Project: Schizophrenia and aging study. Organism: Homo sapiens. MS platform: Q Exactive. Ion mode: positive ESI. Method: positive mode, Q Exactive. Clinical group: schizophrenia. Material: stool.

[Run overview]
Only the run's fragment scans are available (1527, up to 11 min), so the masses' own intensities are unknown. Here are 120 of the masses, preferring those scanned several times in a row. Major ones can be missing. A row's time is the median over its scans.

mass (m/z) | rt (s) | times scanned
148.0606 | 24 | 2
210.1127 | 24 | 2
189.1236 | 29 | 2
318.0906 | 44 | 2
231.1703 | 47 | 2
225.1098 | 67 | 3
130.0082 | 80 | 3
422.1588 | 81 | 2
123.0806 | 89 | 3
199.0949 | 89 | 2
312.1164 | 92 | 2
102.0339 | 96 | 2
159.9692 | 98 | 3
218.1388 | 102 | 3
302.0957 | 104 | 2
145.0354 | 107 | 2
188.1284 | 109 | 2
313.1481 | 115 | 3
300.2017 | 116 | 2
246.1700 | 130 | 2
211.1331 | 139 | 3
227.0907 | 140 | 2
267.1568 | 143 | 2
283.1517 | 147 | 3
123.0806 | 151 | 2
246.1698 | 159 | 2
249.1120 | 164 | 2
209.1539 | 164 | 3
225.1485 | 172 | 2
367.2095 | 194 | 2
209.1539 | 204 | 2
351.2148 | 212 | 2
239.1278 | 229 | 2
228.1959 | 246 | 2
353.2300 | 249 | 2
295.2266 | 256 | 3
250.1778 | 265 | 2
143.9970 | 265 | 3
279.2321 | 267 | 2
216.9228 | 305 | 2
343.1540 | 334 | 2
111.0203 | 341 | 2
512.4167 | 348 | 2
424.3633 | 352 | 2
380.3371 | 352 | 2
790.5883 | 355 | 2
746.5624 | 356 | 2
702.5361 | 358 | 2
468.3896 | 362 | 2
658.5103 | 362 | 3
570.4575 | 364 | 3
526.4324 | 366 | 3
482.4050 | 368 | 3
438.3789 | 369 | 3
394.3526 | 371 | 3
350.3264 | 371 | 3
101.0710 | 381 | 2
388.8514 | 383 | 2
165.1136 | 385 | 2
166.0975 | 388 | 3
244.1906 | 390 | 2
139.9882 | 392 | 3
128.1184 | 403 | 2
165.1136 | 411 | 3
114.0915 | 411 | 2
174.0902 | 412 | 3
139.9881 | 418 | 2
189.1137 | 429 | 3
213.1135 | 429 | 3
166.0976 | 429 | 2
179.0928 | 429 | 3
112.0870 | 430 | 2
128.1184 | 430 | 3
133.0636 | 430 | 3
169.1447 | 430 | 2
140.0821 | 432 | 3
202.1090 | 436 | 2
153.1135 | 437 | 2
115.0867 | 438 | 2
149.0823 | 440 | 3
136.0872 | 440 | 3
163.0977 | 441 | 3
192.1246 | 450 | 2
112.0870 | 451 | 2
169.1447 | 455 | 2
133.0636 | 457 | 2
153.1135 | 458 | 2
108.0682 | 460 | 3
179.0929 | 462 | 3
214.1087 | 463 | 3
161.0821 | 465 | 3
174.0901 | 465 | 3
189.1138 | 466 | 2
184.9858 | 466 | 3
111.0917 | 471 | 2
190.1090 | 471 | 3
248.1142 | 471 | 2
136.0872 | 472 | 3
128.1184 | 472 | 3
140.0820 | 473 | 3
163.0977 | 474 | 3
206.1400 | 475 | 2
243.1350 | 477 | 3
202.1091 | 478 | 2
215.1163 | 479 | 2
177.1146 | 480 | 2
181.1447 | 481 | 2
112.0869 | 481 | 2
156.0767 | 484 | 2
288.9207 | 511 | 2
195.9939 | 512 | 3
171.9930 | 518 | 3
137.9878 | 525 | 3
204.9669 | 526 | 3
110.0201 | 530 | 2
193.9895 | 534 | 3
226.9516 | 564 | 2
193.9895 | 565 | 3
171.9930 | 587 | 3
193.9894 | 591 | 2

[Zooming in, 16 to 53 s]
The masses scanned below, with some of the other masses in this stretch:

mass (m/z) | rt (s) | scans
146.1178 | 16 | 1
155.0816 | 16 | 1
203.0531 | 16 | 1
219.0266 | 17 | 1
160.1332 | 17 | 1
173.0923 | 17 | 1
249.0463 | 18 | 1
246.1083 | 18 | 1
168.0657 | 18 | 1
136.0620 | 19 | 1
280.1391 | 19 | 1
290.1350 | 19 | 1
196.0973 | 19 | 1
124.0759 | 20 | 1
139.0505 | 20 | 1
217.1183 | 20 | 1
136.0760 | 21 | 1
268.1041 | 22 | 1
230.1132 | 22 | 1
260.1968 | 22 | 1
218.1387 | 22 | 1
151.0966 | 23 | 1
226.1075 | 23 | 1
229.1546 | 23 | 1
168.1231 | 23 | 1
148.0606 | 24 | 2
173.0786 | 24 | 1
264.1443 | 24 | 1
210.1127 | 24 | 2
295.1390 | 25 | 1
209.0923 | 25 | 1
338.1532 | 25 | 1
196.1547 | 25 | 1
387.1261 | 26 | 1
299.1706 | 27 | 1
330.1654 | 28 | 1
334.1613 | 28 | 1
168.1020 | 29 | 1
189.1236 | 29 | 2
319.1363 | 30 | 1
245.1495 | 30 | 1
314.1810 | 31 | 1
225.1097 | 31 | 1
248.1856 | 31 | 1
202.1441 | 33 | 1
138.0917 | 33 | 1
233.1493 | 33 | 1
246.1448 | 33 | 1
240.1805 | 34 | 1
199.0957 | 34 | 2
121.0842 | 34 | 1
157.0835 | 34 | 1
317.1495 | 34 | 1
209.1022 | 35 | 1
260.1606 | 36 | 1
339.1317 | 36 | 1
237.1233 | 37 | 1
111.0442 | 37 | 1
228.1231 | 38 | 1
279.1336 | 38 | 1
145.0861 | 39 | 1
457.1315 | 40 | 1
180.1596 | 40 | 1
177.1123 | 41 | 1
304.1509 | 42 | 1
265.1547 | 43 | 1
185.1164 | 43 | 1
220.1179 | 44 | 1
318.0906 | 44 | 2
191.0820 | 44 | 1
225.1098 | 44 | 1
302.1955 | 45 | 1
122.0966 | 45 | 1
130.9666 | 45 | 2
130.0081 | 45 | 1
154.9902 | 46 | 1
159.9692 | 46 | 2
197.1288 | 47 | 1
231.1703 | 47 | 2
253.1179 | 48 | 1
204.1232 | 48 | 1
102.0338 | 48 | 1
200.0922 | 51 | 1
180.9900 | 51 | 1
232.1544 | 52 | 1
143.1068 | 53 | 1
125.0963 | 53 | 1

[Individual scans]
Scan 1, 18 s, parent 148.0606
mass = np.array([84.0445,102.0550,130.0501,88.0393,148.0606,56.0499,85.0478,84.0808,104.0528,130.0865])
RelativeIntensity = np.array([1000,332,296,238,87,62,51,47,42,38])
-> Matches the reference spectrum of glutamic acid. Formula C5H9NO4, ion [M+H]+, structure NC(CCC(=O)O)C(=O)O.

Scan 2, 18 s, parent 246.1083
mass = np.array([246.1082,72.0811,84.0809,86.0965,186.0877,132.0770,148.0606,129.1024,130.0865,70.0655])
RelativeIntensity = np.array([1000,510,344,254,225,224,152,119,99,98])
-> Composition C9H16N3O5+; not identified further. Confidence 0.96.

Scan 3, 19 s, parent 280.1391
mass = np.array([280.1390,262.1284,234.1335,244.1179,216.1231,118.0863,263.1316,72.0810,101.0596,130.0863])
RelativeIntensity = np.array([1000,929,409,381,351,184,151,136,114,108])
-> Ion C11H22NO7+, likely [M+H]+ of C11H21NO7; structure open. Confidence 0.96.
Chance of each structure for C11H21NO7 [M+H]+:
N-(1-Deoxy-1-fructosyl)valine, CC(C)C(NCC1(O)OC(CO)C(O)C1O)C(=O)O: 15%
CC(C)C(NCC(=O)C(O)C(O)C(O)CO)C(=O)O: 8%
N-(1-deoxy-fructopyranos-1-yl)-valine betaine, CC(C)C(NCC1(O)OCC(O)C(O)C1O)C(=O)O: 7%
not listed: 70%

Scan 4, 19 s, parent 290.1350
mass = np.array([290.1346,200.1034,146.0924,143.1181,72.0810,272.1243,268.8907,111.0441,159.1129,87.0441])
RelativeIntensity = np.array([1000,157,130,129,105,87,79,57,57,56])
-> Best ion formula, uncertain: C11H20N3O6+. Confidence 0.75.

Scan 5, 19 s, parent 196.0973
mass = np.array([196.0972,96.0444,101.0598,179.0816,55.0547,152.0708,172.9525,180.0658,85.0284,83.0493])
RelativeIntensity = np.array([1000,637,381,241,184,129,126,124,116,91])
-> Composition C10H14NO3+; not identified further. Confidence 0.95.

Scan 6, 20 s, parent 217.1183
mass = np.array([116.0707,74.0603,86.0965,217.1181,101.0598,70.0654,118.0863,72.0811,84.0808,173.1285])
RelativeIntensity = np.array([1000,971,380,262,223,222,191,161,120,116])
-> C9H16N2O4, [M+H]+: H-thr-pro-oh or an isomer (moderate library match). CC(O)C(N)C(=O)N1CCCC1C(=O)O

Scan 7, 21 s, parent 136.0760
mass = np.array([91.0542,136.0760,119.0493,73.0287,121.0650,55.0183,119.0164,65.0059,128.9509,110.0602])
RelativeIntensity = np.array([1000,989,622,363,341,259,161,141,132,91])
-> Composition C8H10NO+; not identified further. Confidence 1.00.

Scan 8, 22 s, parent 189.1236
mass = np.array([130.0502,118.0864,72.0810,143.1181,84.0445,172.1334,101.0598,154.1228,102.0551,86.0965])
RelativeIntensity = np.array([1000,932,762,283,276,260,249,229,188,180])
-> Composition C8H17N2O3+; not identified further. Confidence 1.00.

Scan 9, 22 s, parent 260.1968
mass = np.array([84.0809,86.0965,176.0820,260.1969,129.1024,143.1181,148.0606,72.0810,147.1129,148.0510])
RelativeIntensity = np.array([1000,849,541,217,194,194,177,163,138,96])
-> Ion C12H26N3O3+, likely [M+H]+ of C12H25N3O3; structure open. Confidence 0.93.
Chance of each structure for C12H25N3O3 [M+H]+:
isoleucyl-lysine, CCC(C)C(N)C(=O)NC(CCCCN)C(=O)O: 17%
leucyllysine, CC(C)CC(N)C(=O)NC(CCCCN)C(=O)O: 10%
H-Lys-Leu-OH, CC(C)CC(NC(=O)C(N)CCCCN)C(=O)O: 4%
Lysyl-Isoleucine, CCC(C)C(NC(=O)C(N)CCCCN)C(=O)O: 4%
not listed: 65%

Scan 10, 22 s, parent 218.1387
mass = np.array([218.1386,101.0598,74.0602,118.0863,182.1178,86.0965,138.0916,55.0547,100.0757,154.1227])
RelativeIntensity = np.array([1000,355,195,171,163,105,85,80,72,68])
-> Composition C10H20NO4+; not identified further. Confidence 1.00.

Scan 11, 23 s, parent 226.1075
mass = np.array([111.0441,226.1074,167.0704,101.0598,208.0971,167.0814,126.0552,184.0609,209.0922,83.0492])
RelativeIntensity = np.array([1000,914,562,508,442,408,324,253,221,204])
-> Composition C11H16NO4+; not identified further. Confidence 0.99.

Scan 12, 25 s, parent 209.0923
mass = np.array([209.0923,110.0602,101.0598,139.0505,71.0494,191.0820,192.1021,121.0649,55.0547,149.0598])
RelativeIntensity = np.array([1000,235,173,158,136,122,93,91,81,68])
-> Composition C10H13N2O3+; not identified further. Confidence 1.00.

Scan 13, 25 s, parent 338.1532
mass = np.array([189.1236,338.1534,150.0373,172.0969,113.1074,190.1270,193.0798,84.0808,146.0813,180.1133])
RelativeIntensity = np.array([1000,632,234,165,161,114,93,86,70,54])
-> Ion C16H24N3O3S+, likely [M+H]+ of C16H23N3O3S; structure open. Confidence 0.95.

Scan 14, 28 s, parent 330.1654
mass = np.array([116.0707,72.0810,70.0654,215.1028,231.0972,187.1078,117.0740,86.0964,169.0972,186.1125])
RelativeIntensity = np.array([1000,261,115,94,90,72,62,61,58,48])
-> Likely Val-Asp-Pro, CC(C)C(N)C(=O)NC(CC(=O)O)C(=O)N1CCCC1C(=O)O or a close isomer (C14H23N3O6, [M+H]+). Confidence 0.75.

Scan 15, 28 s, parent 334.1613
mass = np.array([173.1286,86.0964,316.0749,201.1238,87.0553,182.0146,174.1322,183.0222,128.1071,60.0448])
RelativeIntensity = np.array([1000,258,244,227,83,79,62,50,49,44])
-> Ion C13H24N3O7+, likely [M+H]+ of C13H23N3O7; structure open. Confidence 0.94. Likely class: Polypeptides.

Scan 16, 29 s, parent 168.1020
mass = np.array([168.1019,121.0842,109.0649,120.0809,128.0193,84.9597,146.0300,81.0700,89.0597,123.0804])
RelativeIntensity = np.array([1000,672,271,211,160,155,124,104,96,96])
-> Mass differences fit CH3NO to 123.0804. Composition C9H14NO2+; not identified further.

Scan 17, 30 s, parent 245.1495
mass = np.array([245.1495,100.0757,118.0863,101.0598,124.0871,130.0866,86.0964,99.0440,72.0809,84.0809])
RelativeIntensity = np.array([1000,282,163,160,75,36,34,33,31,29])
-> Composition C11H21N2O4+; not identified further. Confidence 0.98.

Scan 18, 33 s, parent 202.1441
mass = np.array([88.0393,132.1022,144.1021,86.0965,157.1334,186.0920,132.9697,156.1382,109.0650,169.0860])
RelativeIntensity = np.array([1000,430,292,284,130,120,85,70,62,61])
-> Ion C10H20NO3+, likely [M+H]+ of C10H19NO3; structure open. Confidence 0.95.
Chance of each structure for C10H19NO3 [M+H]+:
CC(=O)CCNC(CC(C)C)C(=O)O (in silico): 18%
not listed: 82%

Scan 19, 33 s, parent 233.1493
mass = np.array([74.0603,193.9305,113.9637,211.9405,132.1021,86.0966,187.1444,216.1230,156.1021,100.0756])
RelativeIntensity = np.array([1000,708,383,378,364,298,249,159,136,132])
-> Ion C10H21N2O4+, likely [M+H]+ of C10H20N2O4; structure open. Confidence 0.95. Likely class: Carboxylic acids and derivatives.

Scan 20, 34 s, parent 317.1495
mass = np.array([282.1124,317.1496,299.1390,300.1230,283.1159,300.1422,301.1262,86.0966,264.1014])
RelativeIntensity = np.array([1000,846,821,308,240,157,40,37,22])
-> Composition C17H21N2O4+; not identified further. Confidence 0.99.

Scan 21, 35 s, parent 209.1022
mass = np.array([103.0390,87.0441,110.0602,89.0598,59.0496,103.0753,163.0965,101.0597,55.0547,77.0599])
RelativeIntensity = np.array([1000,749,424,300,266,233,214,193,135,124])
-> Composition C8H17O6+; not identified further. Confidence 0.97.

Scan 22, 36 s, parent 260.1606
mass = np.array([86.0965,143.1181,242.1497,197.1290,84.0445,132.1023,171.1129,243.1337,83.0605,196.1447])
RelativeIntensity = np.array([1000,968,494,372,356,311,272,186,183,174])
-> Ion C11H22N3O4+, likely [M+H]+ of C11H21N3O4; structure open. Confidence 0.97.
Chance of each structure for C11H21N3O4 [M+H]+:
Gln-Ile, CCC(C)C(NC(=O)C(N)CCC(N)=O)C(=O)O: 13%
Gln-Leu, CC(C)CC(NC(=O)C(N)CCC(N)=O)C(=O)O: 4%
not listed: 83%

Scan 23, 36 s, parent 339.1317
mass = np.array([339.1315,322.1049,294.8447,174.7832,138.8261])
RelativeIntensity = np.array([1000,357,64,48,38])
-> Composition C17H20N2NaO4+; not identified further. Another ion of the same compound would help confirm this. Confidence 0.97.

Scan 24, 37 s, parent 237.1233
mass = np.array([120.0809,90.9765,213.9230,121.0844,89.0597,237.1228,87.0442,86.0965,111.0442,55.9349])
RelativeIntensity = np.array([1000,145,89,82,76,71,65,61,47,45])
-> Ion C12H17N2O3+, likely [M+H]+ of C12H16N2O3; structure open. Confidence 0.94.

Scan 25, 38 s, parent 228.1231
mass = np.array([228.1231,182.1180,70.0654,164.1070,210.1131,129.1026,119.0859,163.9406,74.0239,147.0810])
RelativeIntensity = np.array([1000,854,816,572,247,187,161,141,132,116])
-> Ion C11H18NO4+, likely [M+H]+ of C11H17NO4; structure open. Confidence 0.93. Likely class: Carboxylic acids and derivatives.

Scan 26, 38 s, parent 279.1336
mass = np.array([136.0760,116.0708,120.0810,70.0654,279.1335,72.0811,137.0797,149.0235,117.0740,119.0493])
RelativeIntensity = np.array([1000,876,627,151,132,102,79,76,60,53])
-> Putatively tyrosyl-proline (C14H18N2O4, [M+H]+): NC(Cc1ccc(O)cc1)C(=O)N1CCCC1C(=O)O

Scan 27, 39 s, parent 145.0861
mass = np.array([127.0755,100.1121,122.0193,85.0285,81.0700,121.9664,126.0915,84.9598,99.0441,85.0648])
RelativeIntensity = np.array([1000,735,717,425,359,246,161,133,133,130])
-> Ion C7H13O3+, likely [M+H]+ of C7H12O3; structure open. Confidence 0.91.

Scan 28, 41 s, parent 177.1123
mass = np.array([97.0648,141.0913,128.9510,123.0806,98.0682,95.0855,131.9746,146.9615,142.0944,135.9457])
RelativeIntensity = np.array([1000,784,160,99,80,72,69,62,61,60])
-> Ion C8H17O4+, likely [M+H]+ of C8H16O4; structure open. Confidence 0.95.
Chance of each structure for C8H16O4 [M+H]+:
CC(O)C1(O)CCC(O)OC1C (in silico): 18%
2,3-Dihydropyrenophorolic acid, CC(O)CCC(O)CCC(=O)O: 4%
not listed: 78%

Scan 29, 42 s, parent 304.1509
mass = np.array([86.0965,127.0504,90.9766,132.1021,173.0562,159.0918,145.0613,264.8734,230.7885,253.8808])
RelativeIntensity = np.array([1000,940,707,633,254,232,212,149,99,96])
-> Ion C12H22N3O6+, likely [M+H]+ of C12H21N3O6; structure open. Confidence 0.93.
Chance of each structure for C12H21N3O6 [M+H]+:
Gly-Asp-Ile, CCC(C)C(NC(=O)C(CC(=O)O)NC(=O)CN)C(=O)O: 8%
Gly-Asp-Leu, CC(C)CC(NC(=O)C(CC(=O)O)NC(=O)CN)C(=O)O: 6%
not listed: 86%

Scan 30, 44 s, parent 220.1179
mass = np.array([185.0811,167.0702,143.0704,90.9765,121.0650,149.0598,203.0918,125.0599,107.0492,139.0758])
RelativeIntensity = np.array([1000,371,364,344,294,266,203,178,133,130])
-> Composition C9H18NO5+; not identified further. Confidence 1.00.

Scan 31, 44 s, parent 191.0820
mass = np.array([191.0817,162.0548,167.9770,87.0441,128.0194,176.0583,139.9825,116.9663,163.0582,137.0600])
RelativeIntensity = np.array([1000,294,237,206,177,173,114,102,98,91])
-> Best ion formula, uncertain: C10H11N2O2+. This scan alone may not settle the call.

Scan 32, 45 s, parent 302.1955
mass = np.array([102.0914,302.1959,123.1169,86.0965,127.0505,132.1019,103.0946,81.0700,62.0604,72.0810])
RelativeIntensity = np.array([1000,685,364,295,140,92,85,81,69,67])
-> Composition C15H28NO5+; not identified further. Confidence 0.94.
Chance of each structure for C15H27NO5 [M+H]+:
CC1(C)CC(OC(=O)CCC(=O)O)CC(C)(C)N1CCO: 15%
not listed: 85%

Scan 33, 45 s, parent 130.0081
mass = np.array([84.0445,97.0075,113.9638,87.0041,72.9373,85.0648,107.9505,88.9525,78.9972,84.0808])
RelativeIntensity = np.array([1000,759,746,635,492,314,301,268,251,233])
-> Formula: undetermined. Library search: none.

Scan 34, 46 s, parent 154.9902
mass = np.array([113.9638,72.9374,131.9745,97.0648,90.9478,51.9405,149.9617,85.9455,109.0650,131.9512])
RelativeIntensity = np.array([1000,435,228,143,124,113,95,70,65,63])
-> Reads as inorganic or metal-containing ion. Confidence 0.80.

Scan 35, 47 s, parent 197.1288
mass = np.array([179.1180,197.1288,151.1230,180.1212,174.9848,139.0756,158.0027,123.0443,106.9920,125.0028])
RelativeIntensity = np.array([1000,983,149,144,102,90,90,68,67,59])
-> Mass differences fit H2O to 179.1180, CH2O2 to 151.1230. Best ion formula, uncertain: C10H17N2O2+. Confidence 0.83.

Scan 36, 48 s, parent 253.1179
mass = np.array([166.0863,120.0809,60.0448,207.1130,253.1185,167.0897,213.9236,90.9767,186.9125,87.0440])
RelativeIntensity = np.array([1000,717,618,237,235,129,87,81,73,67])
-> C12H16N2O4, [M+H]+: Ser-phe or an isomer (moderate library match). NC(CO)C(=O)NC(Cc1ccccc1)C(=O)O

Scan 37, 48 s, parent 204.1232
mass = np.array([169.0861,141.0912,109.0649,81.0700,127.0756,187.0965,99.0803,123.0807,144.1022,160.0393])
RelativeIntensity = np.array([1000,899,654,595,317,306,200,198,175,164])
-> Composition C9H18NO4+; not identified further. Confidence 1.00.

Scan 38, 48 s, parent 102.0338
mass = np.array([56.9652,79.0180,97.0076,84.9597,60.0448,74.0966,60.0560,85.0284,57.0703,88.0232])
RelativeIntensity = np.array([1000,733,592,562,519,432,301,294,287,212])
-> Formula: undetermined. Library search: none.

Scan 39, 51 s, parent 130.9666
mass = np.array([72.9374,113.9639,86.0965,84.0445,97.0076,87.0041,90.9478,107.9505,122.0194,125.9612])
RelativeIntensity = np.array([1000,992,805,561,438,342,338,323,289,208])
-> Likely iron adduct ion: FeC2H5NO2+. Confidence 0.97.

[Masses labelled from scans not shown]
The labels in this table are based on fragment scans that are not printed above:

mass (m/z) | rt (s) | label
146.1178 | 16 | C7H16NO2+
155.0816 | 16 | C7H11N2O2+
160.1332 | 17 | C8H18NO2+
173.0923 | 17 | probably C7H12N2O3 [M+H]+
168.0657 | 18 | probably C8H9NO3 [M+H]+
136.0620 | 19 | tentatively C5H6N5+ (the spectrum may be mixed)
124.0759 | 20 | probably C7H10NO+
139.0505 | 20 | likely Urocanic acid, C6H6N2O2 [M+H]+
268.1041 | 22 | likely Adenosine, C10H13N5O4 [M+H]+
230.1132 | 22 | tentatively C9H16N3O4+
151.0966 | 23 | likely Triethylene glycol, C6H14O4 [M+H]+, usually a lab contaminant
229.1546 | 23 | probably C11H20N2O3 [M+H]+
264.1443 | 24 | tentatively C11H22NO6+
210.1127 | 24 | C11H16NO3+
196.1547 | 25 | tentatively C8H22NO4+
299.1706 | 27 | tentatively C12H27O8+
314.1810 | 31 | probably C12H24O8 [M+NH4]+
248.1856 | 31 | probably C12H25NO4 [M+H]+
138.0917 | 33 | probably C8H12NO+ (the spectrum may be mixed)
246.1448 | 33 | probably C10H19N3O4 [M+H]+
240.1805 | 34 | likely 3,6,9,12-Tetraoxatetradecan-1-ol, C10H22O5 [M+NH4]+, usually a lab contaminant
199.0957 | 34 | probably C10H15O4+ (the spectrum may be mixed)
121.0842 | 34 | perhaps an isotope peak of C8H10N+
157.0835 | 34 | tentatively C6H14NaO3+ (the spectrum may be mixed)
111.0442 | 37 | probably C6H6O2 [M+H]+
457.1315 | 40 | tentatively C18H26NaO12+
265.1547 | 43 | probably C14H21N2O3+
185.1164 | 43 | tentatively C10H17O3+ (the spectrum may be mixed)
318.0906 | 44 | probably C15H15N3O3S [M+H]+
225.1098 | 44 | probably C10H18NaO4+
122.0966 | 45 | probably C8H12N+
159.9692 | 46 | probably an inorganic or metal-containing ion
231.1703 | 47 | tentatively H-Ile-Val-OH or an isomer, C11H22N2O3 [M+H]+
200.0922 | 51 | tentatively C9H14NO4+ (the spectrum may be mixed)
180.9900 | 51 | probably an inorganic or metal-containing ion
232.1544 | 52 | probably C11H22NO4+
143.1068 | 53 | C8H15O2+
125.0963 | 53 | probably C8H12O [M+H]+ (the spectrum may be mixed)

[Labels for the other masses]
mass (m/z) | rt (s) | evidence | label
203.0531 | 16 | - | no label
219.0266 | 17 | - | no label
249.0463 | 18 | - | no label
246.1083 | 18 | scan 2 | C9H16N3O5+
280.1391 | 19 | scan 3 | probably C11H21NO7 [M+H]+
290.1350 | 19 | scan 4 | tentatively C11H20N3O6+
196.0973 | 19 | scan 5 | C10H14NO3+
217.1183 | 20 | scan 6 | tentatively H-thr-pro-oh or an isomer, C9H16N2O4 [M+H]+
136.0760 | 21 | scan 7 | C8H10NO+
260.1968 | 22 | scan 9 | probably C12H25N3O3 [M+H]+
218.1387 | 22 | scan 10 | C10H20NO4+
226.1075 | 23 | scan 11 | C11H16NO4+
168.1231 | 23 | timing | probably [M+NH4]+ of the molecule that gives 151.0966 (likely Triethylene glycol), usually a lab contaminant
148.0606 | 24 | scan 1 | putatively glutamic acid, C5H9NO4 [M+H]+
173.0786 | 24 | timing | probably [M+Na]+ of the molecule that gives 151.0966 (likely Triethylene glycol), usually a lab contaminant
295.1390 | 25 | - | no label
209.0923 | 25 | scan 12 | C10H13N2O3+
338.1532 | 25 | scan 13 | probably C16H23N3O3S [M+H]+
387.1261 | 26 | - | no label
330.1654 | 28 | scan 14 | likely Val-Asp-Pro or an isomer, C14H23N3O6 [M+H]+
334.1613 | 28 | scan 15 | probably C13H23N3O7 [M+H]+
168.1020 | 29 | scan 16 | probably C9H14NO2+
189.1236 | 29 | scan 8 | C8H17N2O3+
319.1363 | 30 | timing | probably [M+Na]+ of the molecule that gives 314.1810 (C12H24O8)
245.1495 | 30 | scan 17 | C11H21N2O4+
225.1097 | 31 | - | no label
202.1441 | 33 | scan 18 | probably C10H19NO3 [M+H]+
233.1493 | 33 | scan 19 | probably C10H20N2O4 [M+H]+
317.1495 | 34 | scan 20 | C17H21N2O4+
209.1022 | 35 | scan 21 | C8H17O6+
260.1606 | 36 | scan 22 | probably C11H21N3O4 [M+H]+
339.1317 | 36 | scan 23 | probably C17H20N2NaO4+
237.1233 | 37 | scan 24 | probably C12H16N2O3 [M+H]+
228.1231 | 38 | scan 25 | probably C11H17NO4 [M+H]+
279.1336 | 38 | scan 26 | putatively tyrosyl-proline, C14H18N2O4 [M+H]+
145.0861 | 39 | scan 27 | probably C7H12O3 [M+H]+
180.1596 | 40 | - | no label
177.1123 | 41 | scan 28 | probably C8H16O4 [M+H]+
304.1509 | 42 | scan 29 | probably C12H21N3O6 [M+H]+
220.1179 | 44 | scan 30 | C9H18NO5+
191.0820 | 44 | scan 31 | tentatively C10H11N2O2+
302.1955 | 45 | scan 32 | C15H28NO5+
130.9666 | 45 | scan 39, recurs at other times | probably an iron adduct ion (perhaps background, or a peak's tail)
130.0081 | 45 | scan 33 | no label
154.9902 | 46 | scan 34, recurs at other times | probably an inorganic or metal-containing ion (perhaps background, or a peak's tail)
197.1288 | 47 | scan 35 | tentatively C10H17N2O2+
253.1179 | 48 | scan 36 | tentatively Ser-phe or an isomer, C12H16N2O4 [M+H]+
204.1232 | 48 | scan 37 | C9H18NO4+
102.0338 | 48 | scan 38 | no label

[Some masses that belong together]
- At 23 s, 3 masses probably come from one molecule, likely Triethylene glycol (C6H14O4), usually a lab contaminant: 151.0966 [M+H]+, 173.0786 [M+Na]+ and 168.1231 [M+NH4]+.
- At 31 s, 2 masses probably come from one molecule, C12H24O8: 314.1810 [M+NH4]+ and 319.1363 [M+Na]+.